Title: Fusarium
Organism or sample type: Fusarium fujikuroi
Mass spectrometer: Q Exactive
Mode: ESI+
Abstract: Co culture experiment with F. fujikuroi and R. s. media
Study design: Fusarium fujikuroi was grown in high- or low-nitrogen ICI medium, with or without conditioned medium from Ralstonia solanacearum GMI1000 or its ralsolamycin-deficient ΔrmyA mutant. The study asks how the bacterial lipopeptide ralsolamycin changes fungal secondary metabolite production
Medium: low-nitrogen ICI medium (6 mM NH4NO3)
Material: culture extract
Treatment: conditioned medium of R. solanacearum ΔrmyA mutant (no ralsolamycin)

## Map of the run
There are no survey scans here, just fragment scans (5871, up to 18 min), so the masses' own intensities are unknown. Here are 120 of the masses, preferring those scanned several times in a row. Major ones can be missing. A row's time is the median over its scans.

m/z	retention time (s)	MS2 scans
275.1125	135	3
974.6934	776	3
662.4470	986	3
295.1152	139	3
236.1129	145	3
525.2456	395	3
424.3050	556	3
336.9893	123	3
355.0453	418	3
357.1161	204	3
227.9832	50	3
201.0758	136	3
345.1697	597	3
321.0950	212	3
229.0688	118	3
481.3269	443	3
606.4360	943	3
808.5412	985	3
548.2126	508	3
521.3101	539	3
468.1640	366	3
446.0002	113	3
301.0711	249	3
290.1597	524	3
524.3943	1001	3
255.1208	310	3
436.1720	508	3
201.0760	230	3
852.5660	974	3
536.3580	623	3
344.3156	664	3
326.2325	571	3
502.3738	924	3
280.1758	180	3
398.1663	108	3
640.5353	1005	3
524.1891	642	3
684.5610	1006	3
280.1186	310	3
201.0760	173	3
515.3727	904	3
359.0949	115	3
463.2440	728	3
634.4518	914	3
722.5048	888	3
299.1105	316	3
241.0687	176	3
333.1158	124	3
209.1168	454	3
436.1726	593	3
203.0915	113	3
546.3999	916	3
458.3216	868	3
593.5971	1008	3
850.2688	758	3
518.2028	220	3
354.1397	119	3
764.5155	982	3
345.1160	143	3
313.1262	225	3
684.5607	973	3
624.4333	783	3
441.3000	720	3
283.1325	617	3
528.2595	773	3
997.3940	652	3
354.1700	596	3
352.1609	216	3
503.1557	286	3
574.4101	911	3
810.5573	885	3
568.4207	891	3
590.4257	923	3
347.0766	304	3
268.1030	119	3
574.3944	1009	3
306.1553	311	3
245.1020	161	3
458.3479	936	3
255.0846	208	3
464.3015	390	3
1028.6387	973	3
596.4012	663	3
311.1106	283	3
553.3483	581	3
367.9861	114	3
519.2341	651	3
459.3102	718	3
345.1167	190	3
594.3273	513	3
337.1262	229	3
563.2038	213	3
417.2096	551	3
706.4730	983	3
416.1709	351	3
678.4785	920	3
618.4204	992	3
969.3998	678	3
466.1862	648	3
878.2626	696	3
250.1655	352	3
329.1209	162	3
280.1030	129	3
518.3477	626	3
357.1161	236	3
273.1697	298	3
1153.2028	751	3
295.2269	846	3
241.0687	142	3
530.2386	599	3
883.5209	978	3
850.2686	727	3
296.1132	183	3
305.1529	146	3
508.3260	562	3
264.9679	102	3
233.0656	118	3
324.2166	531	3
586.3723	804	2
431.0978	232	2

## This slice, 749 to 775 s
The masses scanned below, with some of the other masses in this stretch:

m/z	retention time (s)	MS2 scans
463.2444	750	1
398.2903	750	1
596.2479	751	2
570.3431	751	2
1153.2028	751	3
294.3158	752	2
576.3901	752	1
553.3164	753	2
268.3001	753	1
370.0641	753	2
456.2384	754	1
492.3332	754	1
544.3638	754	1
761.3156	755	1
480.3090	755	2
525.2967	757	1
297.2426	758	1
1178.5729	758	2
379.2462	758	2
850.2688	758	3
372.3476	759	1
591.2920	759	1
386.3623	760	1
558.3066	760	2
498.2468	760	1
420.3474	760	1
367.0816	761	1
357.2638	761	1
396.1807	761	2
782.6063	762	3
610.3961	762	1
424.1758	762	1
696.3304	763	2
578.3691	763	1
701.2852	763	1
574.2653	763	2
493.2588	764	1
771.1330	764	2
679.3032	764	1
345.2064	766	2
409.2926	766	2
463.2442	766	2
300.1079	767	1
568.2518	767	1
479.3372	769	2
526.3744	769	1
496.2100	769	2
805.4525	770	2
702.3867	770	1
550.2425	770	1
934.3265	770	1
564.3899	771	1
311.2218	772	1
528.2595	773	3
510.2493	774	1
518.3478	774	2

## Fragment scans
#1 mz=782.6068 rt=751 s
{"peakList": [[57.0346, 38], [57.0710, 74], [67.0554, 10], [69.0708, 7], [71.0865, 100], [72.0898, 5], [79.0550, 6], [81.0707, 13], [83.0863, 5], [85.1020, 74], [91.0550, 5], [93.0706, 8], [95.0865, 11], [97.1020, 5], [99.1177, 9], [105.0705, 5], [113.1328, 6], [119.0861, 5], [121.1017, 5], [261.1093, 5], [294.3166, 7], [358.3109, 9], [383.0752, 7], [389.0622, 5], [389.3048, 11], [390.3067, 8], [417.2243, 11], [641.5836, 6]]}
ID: Tentative composition C45H85NO7P+.
Peak assignments:
  57.0346 C3H5O+
  57.0710 C4H9+
  67.0554 C5H7+
  69.0708 C5H9+
  71.0865 C5H11+
  79.0550 C6H7+
  81.0707 C6H9+
  83.0863 C6H11+
  85.1020 C6H13+
  91.0550 C7H7+
  93.0706 C7H9+
  95.0865 C7H11+
  97.1020 C7H13+
  99.1177 C7H15+
  105.0705 C8H9+
  113.1328 C8H17+
  119.0861 C9H11+
  121.1017 C9H13+
  294.3166 C20H40N+
  358.3109 C24H40NO+
  389.3048 C25H41O3+

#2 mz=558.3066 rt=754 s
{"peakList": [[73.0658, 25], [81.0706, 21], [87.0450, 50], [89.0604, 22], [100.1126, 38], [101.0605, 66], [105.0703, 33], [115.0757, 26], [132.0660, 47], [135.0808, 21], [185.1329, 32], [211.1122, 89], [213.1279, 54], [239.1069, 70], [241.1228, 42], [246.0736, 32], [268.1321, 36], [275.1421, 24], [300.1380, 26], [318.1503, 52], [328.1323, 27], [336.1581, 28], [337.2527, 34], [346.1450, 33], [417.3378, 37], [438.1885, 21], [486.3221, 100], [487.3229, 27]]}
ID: Tentative composition C31H44NO8+. This scan alone may not settle the call.
Peak assignments:
  73.0658 C4H9O+
  81.0706 C6H9+
  87.0450 C4H7O2+
  100.1126 C6H14N+
  101.0605 C5H9O2+
  105.0703 C8H9+
  115.0757 C6H11O2+
  132.0660 C5H10NO3+
  135.0808 C9H11O+
  185.1329 C14H17+
  211.1122 C15H15O+
  213.1279 C15H17O+
  239.1069 C16H15O2+
  241.1228 C16H17O2+
  246.0736 C10H14O7+•
  268.1321 C14H20O5+•
  300.1380 C21H18NO+
  328.1323 C19H20O5+•
  336.1581 C18H24O6+•
  337.2527 C24H33O+
  486.3221 C29H44NO5+ (C2O3 lost)

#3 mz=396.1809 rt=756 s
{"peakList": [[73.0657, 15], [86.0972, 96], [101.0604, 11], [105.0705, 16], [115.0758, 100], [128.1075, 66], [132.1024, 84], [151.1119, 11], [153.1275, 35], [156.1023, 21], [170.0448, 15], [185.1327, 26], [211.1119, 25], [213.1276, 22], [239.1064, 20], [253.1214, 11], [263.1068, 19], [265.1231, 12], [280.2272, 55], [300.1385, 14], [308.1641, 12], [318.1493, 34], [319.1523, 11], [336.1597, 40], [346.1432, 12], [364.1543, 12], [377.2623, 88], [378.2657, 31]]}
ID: Tentative composition C23H26NO5+. This scan alone may not settle the call.
Peak assignments:
  73.0657 C4H9O+
  86.0972 C5H12N+
  101.0604 C5H9O2+
  105.0705 C8H9+
  115.0758 C6H11O2+
  128.1075 C7H14NO+
  132.1024 C6H14NO2+
  151.1119 C10H15O+
  153.1275 C10H17O+
  156.1023 C8H14NO2+
  170.0448 C7H8NO4+
  185.1327 C14H17+
  211.1119 C15H15O+
  213.1276 C15H17O+
  239.1064 C16H15O2+
  263.1068 C18H15O2+
  265.1231 C18H17O2+
  300.1385 C21H18NO+
  318.1493 C21H20NO2+ (C2H6O3 lost)
  336.1597 C21H22NO3+ (C2H4O2 lost)
  364.1543 C22H22NO4+ (CH4O lost)

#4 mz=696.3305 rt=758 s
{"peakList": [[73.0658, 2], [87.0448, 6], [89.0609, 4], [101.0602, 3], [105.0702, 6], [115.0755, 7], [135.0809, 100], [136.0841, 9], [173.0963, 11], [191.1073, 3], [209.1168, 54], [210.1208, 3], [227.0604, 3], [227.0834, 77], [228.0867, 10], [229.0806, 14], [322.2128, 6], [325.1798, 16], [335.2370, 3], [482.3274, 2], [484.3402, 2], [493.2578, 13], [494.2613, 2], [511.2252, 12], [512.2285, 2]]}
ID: C39H51ClNO8+; most likely C39H47ClO8 as [M+NH4]+. No structure assigned. Likely class: Benzene and substituted derivatives.
Ranked candidates for C39H47ClO8 [M+NH4]+:
  CC(C)(c1ccc(OCC(O)CO)cc1)c1ccc(OCC(O)COc2ccc(C(C)(C)c3ccc(OCC(O)CCl)cc3)cc2)cc1 (in silico): 21%
  none of these: 79%
Peak assignments:
  87.0448 C4H7O2+
  105.0702 C8H9+
  115.0755 C6H11O2+
  135.0809 C9H11O+
  173.0963 C12H13O+
  227.0834 C12H16ClO2+
  493.2578 C24H42ClO8+
  511.2252 C30H36ClO5+

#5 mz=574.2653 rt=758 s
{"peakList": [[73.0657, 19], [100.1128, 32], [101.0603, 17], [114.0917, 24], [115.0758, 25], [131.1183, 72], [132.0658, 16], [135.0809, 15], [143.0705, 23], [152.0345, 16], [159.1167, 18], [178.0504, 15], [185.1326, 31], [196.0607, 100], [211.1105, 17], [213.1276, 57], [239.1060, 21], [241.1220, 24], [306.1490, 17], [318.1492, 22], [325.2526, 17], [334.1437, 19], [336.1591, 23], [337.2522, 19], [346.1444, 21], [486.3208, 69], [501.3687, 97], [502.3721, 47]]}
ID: C30H40NO10+; most likely C30H39NO10 as [M+H]+. No structure assigned. This scan alone may not settle the call.
Peak assignments:
  73.0657 C4H9O+
  100.1128 C6H14N+
  101.0603 C5H9O2+
  114.0917 C6H12NO+
  115.0758 C6H11O2+
  132.0658 C5H10NO3+
  135.0809 C9H11O+
  143.0705 C7H11O3+
  152.0345 C7H6NO3+
  159.1167 C12H15+
  178.0504 C9H8NO3+
  185.1326 C14H17+
  196.0607 C9H10NO4+
  213.1276 C15H17O+
  306.1490 C20H20NO2+
  318.1492 C21H20NO2+
  325.2526 C23H33O+
  334.1437 C21H20NO3+
  336.1591 C21H22NO3+

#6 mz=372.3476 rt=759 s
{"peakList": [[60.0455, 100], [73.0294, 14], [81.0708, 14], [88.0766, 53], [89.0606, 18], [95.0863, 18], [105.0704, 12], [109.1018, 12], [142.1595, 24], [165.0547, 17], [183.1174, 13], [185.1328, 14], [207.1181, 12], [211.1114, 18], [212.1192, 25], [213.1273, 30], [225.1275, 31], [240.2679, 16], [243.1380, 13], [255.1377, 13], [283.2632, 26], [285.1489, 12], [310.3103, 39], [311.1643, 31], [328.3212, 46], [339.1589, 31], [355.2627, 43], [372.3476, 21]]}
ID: Tentative composition C22H46NO3+.
Peak assignments:
  60.0455 C2H6NO+
  73.0294 C3H5O2+
  81.0708 C6H9+
  88.0766 C4H10NO+
  95.0863 C7H11+
  105.0704 C8H9+
  109.1018 C8H13+
  142.1595 C9H20N+
  283.2632 C18H35O2+ (C4H11NO lost)
  310.3103 C20H40NO+ (C2H6O2 lost)
  328.3212 C20H42NO2+ (C2H4O lost)
  372.3476 precursor

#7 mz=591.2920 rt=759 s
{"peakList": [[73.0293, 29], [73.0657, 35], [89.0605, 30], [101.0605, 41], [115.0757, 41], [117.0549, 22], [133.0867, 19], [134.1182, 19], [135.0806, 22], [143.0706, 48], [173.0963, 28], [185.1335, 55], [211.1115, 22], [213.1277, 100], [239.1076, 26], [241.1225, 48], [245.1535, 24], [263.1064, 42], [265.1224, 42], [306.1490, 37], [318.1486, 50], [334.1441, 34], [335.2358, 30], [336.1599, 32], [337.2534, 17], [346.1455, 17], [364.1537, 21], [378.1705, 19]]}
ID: Tentative composition C30H43N2O10+. Another ion of the same compound would help confirm this.
Peak assignments:
  73.0293 C3H5O2+
  73.0657 C4H9O+
  89.0605 C4H9O2+
  101.0605 C5H9O2+
  115.0757 C6H11O2+
  117.0549 C5H9O3+
  133.0867 C6H13O3+
  134.1182 C6H16NO2+
  135.0806 C9H11O+
  143.0706 C7H11O3+
  173.0963 C12H13O+
  185.1335 C14H17+
  213.1277 C15H17O+
  239.1076 C16H15O2+
  241.1225 C16H17O2+
  245.1535 C16H21O2+
  263.1064 C18H15O2+
  265.1224 C18H17O2+
  306.1490 C20H20NO2+
  318.1486 C21H20NO2+
  336.1599 C21H22NO3+
  337.2534 C24H33O+
  364.1537 C19H24O7+•
  378.1705 C20H26O7+•

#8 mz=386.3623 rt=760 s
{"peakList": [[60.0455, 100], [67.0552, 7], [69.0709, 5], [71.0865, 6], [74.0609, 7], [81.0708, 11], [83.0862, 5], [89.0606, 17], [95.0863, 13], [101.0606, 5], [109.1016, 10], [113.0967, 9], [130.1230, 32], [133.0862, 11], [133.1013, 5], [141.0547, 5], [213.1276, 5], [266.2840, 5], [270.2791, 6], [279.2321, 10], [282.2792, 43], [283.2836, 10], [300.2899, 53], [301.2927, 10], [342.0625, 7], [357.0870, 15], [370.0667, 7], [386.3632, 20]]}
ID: Probably Cer 23:0;O2, C23H47NO3, as [M+H]+.
Peak assignments:
  60.0455 C2H6NO+
  67.0552 C5H7+
  69.0709 C5H9+
  71.0865 C5H11+
  74.0609 C3H8NO+
  81.0708 C6H9+
  83.0862 C6H11+
  95.0863 C7H11+
  101.0606 C5H9O2+
  109.1016 C8H13+
  113.0967 C7H13O+
  130.1230 C7H16NO+
  133.1013 C10H13+
  266.2840 C18H36N+
  270.2791 C17H36NO+
  282.2792 C18H36NO+
  300.2899 C18H38NO2+ (C5H10O lost)
  386.3632 precursor

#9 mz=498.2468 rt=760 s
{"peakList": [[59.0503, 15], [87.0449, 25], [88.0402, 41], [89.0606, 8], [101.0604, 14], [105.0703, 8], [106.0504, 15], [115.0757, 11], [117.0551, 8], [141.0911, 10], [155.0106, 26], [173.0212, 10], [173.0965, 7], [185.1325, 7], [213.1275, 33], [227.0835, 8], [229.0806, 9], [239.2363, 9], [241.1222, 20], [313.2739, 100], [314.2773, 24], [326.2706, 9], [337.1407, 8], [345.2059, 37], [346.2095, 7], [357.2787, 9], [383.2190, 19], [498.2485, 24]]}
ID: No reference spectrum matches. No confident formula. Low-mass fragments fit 117.0551 C5H9O3+, 115.0757 C6H11O2+, 106.0504 C3H8NO3+, 105.0703 C8H9+, 101.0604 C5H9O2+, 89.0606 C4H9O2+, 88.0402 C3H6NO2+, 87.0449 C4H7O2+.

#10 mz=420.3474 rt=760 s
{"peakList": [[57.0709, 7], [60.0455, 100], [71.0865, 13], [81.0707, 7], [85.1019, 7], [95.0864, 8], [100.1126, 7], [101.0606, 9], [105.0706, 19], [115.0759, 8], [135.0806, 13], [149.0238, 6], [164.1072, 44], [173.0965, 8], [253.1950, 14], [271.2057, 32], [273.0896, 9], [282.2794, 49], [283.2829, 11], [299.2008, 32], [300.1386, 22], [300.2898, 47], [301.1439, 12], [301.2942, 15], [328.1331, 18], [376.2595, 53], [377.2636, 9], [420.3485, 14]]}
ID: Tentative composition C26H46NO3+. Another ion of the same compound would help confirm this.
Peak assignments:
  57.0709 C4H9+
  60.0455 C2H6NO+
  71.0865 C5H11+
  81.0707 C6H9+
  85.1019 C6H13+
  95.0864 C7H11+
  100.1126 C6H14N+
  101.0606 C5H9O2+
  105.0706 C8H9+
  115.0759 C6H11O2+
  135.0806 C9H11O+
  149.0238 C8H5O3+
  164.1072 C10H14NO+
  173.0965 C12H13O+
  282.2794 C18H36NO+
  300.2898 C18H38NO2+
  420.3485 precursor

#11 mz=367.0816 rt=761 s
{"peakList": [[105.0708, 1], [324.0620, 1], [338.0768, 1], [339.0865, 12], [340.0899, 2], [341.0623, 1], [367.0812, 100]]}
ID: Tentative composition C20H15O7+.
Ranked candidates for C20H14O7 [M+H]+:
  6,8-O-Dimethylversicolorin A, COc1cc(OC)c2c(c1)C(=O)c1cc3c(c(O)c1C2=O)C1C=COC1O3: 23%
  6-deoxybikaverin, COC1=CC(=O)c2c(cc3oc4cc(OC)cc(C)c4c(=O)c3c2O)C1=O: 6%
  none of these: 71%
Peak assignments:
  105.0708 C8H9+
  339.0865 C19H15O6+ (CO lost)
  367.0812 precursor

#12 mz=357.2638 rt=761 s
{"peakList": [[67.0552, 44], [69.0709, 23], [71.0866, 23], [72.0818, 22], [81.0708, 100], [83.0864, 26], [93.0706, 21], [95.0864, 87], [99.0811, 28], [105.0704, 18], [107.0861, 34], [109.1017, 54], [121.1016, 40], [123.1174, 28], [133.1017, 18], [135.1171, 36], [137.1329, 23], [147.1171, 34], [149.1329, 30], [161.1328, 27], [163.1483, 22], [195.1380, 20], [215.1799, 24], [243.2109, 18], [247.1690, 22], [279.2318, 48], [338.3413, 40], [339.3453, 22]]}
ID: Composition C20H37O5+; not identified further.
Peak assignments:
  67.0552 C5H7+
  69.0709 C5H9+
  71.0866 C5H11+
  81.0708 C6H9+
  83.0864 C6H11+
  93.0706 C7H9+
  95.0864 C7H11+
  99.0811 C6H11O+
  105.0704 C8H9+
  107.0861 C8H11+
  109.1017 C8H13+
  121.1016 C9H13+
  123.1174 C9H15+
  133.1017 C10H13+
  135.1171 C10H15+
  137.1329 C10H17+
  147.1171 C11H15+
  149.1329 C11H17+
  161.1328 C12H17+
  163.1483 C12H19+
  195.1380 C12H19O2+
  243.2109 C18H27+
  279.2318 C18H31O2+ (C2H6O3 lost)

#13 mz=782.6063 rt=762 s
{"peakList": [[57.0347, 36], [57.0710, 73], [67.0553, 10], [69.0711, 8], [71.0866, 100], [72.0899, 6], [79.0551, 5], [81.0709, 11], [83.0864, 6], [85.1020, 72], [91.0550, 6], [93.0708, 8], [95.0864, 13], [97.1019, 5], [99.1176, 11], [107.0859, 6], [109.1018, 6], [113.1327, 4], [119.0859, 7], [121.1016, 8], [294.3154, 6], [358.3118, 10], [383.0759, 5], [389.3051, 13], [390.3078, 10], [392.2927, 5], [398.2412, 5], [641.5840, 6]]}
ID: Tentative composition C45H85NO7P+. Likely class: Glycerophospholipids.
Peak assignments:
  57.0347 C3H5O+
  57.0710 C4H9+
  67.0553 C5H7+
  69.0711 C5H9+
  71.0866 C5H11+
  79.0551 C6H7+
  81.0709 C6H9+
  83.0864 C6H11+
  85.1020 C6H13+
  91.0550 C7H7+
  93.0708 C7H9+
  95.0864 C7H11+
  97.1019 C7H13+
  99.1176 C7H15+
  107.0859 C8H11+
  109.1018 C8H13+
  113.1327 C8H17+
  119.0859 C9H11+
  121.1016 C9H13+
  294.3154 C20H40N+
  358.3118 C24H40NO+
  389.3051 C25H41O3+
  392.2927 C20H43NO4P+

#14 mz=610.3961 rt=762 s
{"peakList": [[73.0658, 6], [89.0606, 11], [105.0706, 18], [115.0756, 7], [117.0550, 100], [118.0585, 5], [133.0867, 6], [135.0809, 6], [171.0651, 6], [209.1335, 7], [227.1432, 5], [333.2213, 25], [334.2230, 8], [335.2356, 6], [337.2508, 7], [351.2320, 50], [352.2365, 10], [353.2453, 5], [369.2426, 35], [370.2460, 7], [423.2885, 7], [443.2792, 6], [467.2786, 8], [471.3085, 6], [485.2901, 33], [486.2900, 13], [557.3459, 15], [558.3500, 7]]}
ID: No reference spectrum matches. No confident formula. Low-mass fragments fit 135.0809 C9H11O+, 133.0867 C6H13O3+, 117.0550 C5H9O3+, 115.0756 C6H11O2+, 105.0706 C8H9+, 89.0606 C4H9O2+, 73.0658 C4H9O+.

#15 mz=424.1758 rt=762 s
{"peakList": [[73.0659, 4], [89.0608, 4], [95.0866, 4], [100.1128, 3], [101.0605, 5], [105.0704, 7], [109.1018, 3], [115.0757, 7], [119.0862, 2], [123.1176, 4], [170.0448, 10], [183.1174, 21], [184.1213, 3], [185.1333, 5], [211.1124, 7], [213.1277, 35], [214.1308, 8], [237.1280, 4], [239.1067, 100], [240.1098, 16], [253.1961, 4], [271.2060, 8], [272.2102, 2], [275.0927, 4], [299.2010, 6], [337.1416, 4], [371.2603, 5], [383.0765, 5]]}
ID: C24H26NO6+; most likely C24H25NO6 as [M+H]+. No structure assigned.
Peak assignments:
  101.0605 C5H9O2+
  105.0704 C8H9+
  115.0757 C6H11O2+
  170.0448 C7H8NO4+
  183.1174 C14H15+
  185.1333 C14H17+
  211.1124 C15H15O+
  213.1277 C15H17O+
  239.1067 C16H15O2+

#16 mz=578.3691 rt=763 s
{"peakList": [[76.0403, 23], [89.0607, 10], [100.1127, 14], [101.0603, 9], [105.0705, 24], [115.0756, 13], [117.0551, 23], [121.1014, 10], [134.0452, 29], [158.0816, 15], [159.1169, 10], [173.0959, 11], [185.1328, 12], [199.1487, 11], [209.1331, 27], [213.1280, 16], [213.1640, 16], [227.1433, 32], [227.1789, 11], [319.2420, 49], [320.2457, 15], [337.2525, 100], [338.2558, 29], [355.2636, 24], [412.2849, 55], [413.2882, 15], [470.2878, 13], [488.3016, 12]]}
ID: Tentative composition C32H52NO8+.
Peak assignments:
  76.0403 C2H6NO2+
  100.1127 C6H14N+
  101.0603 C5H9O2+
  105.0705 C8H9+
  115.0756 C6H11O2+
  117.0551 C5H9O3+
  121.1014 C9H13+
  134.0452 C4H8NO4+
  158.0816 C7H12NO3+
  159.1169 C12H15+
  173.0959 C12H13O+
  185.1328 C14H17+
  199.1487 C15H19+
  209.1331 C16H17+
  213.1280 C15H17O+
  213.1640 C16H21+
  227.1433 C16H19O+
  337.2525 C24H33O+
  355.2636 C24H35O2+
  412.2849 C26H38NO3+
  470.2878 C25H42O8+•
  488.3016 C28H42NO6+ (C4H10O2 lost)

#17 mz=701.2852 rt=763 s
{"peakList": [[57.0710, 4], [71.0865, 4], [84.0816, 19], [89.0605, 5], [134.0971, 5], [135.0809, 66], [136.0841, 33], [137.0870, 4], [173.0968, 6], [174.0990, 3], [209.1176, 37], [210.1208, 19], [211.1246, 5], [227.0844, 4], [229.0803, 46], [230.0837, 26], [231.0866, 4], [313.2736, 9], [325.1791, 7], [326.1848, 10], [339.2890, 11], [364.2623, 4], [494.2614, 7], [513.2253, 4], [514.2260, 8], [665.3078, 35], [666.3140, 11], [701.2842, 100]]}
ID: Comes out with scan 4, and together they fit one molecule, C39H47ClO8, as [M+NH4]+ there and [M+Na]+ here. From this scan alone: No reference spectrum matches. No confident formula. Low-mass fragments fit 135.0809 C9H11O+, 134.0971 C9H12N+, 89.0605 C4H9O2+, 84.0816 C5H10N+, 71.0865 C5H11+.

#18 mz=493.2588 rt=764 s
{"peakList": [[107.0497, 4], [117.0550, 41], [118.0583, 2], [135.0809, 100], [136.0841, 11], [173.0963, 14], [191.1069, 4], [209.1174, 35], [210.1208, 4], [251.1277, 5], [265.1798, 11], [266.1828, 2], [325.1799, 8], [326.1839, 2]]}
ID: C30H37O6+; most likely C30H36O6 as [M+H]+. No structure assigned.
Ranked candidates for C30H36O6 [M+H]+:
  C=C(C)c1ccc(OCC(O)COc2ccc(C(C)(C)c3ccc(OCC(O)CO)cc3)cc2)cc1 (in silico): 18%
  none of these: 82%
Peak assignments:
  117.0550 C5H9O3+
  135.0809 C9H11O+
  173.0963 C12H13O+
  191.1069 C12H15O2+
  209.1174 C12H17O3+
  251.1277 C14H19O4+
  265.1798 C16H25O3+
  325.1799 C21H25O3+

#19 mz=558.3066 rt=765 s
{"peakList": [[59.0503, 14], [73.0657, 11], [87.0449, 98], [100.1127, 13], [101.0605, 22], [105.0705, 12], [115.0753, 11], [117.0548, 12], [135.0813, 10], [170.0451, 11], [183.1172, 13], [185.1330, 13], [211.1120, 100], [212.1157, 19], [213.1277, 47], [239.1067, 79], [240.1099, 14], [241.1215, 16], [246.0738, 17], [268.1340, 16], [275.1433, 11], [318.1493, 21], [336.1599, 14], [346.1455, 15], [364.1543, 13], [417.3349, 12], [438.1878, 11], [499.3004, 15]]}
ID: Tentative composition C31H44NO8+.
Peak assignments:
  59.0503 C3H7O+
  73.0657 C4H9O+
  87.0449 C4H7O2+
  100.1127 C6H14N+
  101.0605 C5H9O2+
  105.0705 C8H9+
  115.0753 C6H11O2+
  117.0548 C5H9O3+
  135.0813 C9H11O+
  170.0451 C7H8NO4+
  183.1172 C14H15+
  185.1330 C14H17+
  211.1120 C15H15O+
  213.1277 C15H17O+
  239.1067 C16H15O2+
  246.0738 C10H14O7+•
  268.1340 C17H18NO2+
  275.1433 C20H19O+
  336.1599 C21H22NO3+
  364.1543 C19H24O7+•

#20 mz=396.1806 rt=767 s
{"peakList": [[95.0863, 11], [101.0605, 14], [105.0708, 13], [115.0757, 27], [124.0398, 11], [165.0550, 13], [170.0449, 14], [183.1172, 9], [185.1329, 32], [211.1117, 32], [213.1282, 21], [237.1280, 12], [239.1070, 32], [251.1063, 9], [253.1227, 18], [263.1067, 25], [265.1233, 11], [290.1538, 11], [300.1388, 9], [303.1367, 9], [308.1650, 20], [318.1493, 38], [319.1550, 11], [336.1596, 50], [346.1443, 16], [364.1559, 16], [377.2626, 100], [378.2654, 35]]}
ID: Tentative composition C23H26NO5+.
Peak assignments:
  95.0863 C7H11+
  101.0605 C5H9O2+
  105.0708 C8H9+
  115.0757 C6H11O2+
  124.0398 C6H6NO2+
  165.0550 C9H9O3+
  170.0449 C7H8NO4+
  183.1172 C14H15+
  185.1329 C14H17+
  211.1117 C15H15O+
  213.1282 C15H17O+
  237.1280 C17H17O+
  239.1070 C16H15O2+
  253.1227 C17H17O2+
  263.1067 C18H15O2+
  265.1233 C18H17O2+
  290.1538 C20H20NO+
  300.1388 C21H18NO+
  308.1650 C20H22NO2+ (C3H4O3 lost)
  318.1493 C21H20NO2+ (C2H6O3 lost)
  336.1596 C21H22NO3+ (C2H4O2 lost)
  346.1443 C22H20NO3+
  364.1559 C22H22NO4+ (CH4O lost)

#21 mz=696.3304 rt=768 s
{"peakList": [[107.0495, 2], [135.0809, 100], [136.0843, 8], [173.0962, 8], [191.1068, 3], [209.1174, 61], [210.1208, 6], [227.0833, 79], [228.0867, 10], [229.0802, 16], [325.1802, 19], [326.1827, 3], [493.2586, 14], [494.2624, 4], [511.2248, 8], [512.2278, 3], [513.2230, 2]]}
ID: C39H51ClNO8+; most likely C39H47ClO8 as [M+NH4]+. No structure assigned. Likely class: Benzene and substituted derivatives.
Ranked candidates for C39H47ClO8 [M+NH4]+:
  CC(C)(c1ccc(OCC(O)CO)cc1)c1ccc(OCC(O)COc2ccc(C(C)(C)c3ccc(OCC(O)CCl)cc3)cc2)cc1 (in silico): 21%
  none of these: 79%
Peak assignments:
  135.0809 C9H11O+
  173.0962 C12H13O+
  209.1174 C12H17O3+
  227.0833 C12H16ClO2+
  511.2248 C30H36ClO5+

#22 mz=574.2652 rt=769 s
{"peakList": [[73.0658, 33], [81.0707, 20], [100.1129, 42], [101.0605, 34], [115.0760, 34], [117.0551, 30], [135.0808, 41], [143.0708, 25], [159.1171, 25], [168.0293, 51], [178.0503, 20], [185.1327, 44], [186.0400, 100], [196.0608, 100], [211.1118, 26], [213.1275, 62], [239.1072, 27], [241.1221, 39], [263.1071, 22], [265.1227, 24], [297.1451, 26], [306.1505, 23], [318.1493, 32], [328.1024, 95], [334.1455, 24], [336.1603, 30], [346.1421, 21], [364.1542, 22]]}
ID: C30H40NO10+; most likely C30H39NO10 as [M+H]+. No structure assigned.
Peak assignments:
  73.0658 C4H9O+
  81.0707 C6H9+
  100.1129 C6H14N+
  101.0605 C5H9O2+
  115.0760 C6H11O2+
  117.0551 C5H9O3+
  135.0808 C9H11O+
  143.0708 C7H11O3+
  159.1171 C12H15+
  168.0293 C7H6NO4+
  178.0503 C9H8NO3+
  185.1327 C14H17+
  186.0400 C7H8NO5+
  196.0608 C9H10NO4+
  211.1118 C15H15O+
  213.1275 C15H17O+
  239.1072 C16H15O2+
  241.1221 C16H17O2+
  263.1071 C18H15O2+
  265.1227 C18H17O2+
  306.1505 C20H20NO2+
  318.1493 C21H20NO2+
  328.1024 C14H18NO8+
  334.1455 C21H20NO3+
  336.1603 C21H22NO3+
  346.1421 C19H22O6+•
  364.1542 C22H22NO4+

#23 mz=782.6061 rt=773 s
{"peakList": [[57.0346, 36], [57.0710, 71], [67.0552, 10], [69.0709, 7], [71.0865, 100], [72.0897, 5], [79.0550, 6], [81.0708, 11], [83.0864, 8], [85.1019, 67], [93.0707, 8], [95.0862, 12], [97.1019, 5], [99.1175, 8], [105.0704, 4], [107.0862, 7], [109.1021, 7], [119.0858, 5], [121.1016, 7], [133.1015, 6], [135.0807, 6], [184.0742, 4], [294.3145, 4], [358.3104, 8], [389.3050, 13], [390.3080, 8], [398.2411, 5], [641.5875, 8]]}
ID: Tentative composition C45H85NO7P+. Likely class: Glycerophospholipids.
Peak assignments:
  57.0346 C3H5O+
  57.0710 C4H9+
  67.0552 C5H7+
  69.0709 C5H9+
  71.0865 C5H11+
  79.0550 C6H7+
  81.0708 C6H9+
  83.0864 C6H11+
  85.1019 C6H13+
  93.0707 C7H9+
  95.0862 C7H11+
  97.1019 C7H13+
  99.1175 C7H15+
  105.0704 C8H9+
  107.0862 C8H11+
  109.1021 C8H13+
  119.0858 C9H11+
  121.1016 C9H13+
  133.1015 C10H13+
  135.0807 C9H11O+
  184.0742 C5H15NO4P+
  358.3104 C24H40NO+
  389.3050 C25H41O3+
  641.5875 C43H77O3+

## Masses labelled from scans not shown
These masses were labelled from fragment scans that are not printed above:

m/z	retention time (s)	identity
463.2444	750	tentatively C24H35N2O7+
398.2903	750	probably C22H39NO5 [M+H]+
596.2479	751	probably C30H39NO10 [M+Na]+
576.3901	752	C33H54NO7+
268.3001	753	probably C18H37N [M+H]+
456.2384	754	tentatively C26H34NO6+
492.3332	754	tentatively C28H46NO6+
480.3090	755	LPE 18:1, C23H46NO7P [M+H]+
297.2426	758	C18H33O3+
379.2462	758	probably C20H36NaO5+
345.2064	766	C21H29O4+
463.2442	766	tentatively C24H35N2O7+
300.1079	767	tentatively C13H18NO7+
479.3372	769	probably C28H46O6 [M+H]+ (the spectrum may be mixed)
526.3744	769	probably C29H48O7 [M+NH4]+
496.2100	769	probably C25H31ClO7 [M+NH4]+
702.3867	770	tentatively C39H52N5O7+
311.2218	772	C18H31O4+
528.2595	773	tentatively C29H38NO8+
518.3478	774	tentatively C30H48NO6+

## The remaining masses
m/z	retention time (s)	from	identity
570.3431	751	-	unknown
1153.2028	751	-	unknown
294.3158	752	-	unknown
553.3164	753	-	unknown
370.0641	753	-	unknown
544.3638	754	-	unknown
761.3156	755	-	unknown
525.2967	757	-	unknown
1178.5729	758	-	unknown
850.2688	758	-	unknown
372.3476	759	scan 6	tentatively C22H46NO3+
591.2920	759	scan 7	tentatively C30H43N2O10+
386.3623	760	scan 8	likely Cer 23:0;O2, C23H47NO3 [M+H]+
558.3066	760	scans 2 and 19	tentatively C31H44NO8+
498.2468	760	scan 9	unknown
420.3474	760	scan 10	tentatively C26H46NO3+
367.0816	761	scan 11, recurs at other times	tentatively C20H15O7+ (perhaps background, or a peak's tail)
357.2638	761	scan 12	C20H37O5+
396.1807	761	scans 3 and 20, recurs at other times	tentatively C23H26NO5+ (perhaps background, or a peak's tail)
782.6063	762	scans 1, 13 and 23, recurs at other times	tentatively C45H85NO7P+ (perhaps background, or a peak's tail)
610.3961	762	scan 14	unknown
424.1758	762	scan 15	probably C24H25NO6 [M+H]+
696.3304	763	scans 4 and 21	probably C39H47ClO8 [M+NH4]+
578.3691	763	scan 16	tentatively C32H52NO8+
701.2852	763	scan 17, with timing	probably [M+Na]+ of the molecule that gives 696.3304 (C39H47ClO8)
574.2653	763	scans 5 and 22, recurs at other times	probably C30H39NO10 [M+H]+ (perhaps background, or a peak's tail)
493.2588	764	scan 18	probably C30H36O6 [M+H]+
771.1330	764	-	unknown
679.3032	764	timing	probably [M+H]+ of the molecule that gives 696.3304 (C39H47ClO8)
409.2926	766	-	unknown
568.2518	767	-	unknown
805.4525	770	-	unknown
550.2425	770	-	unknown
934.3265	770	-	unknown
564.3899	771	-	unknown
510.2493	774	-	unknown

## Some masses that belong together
- At 763 s, 3 masses probably come from one molecule, C39H47ClO8: 696.3304 [M+NH4]+, 679.3032 [M+H]+ and 701.2852 [M+Na]+.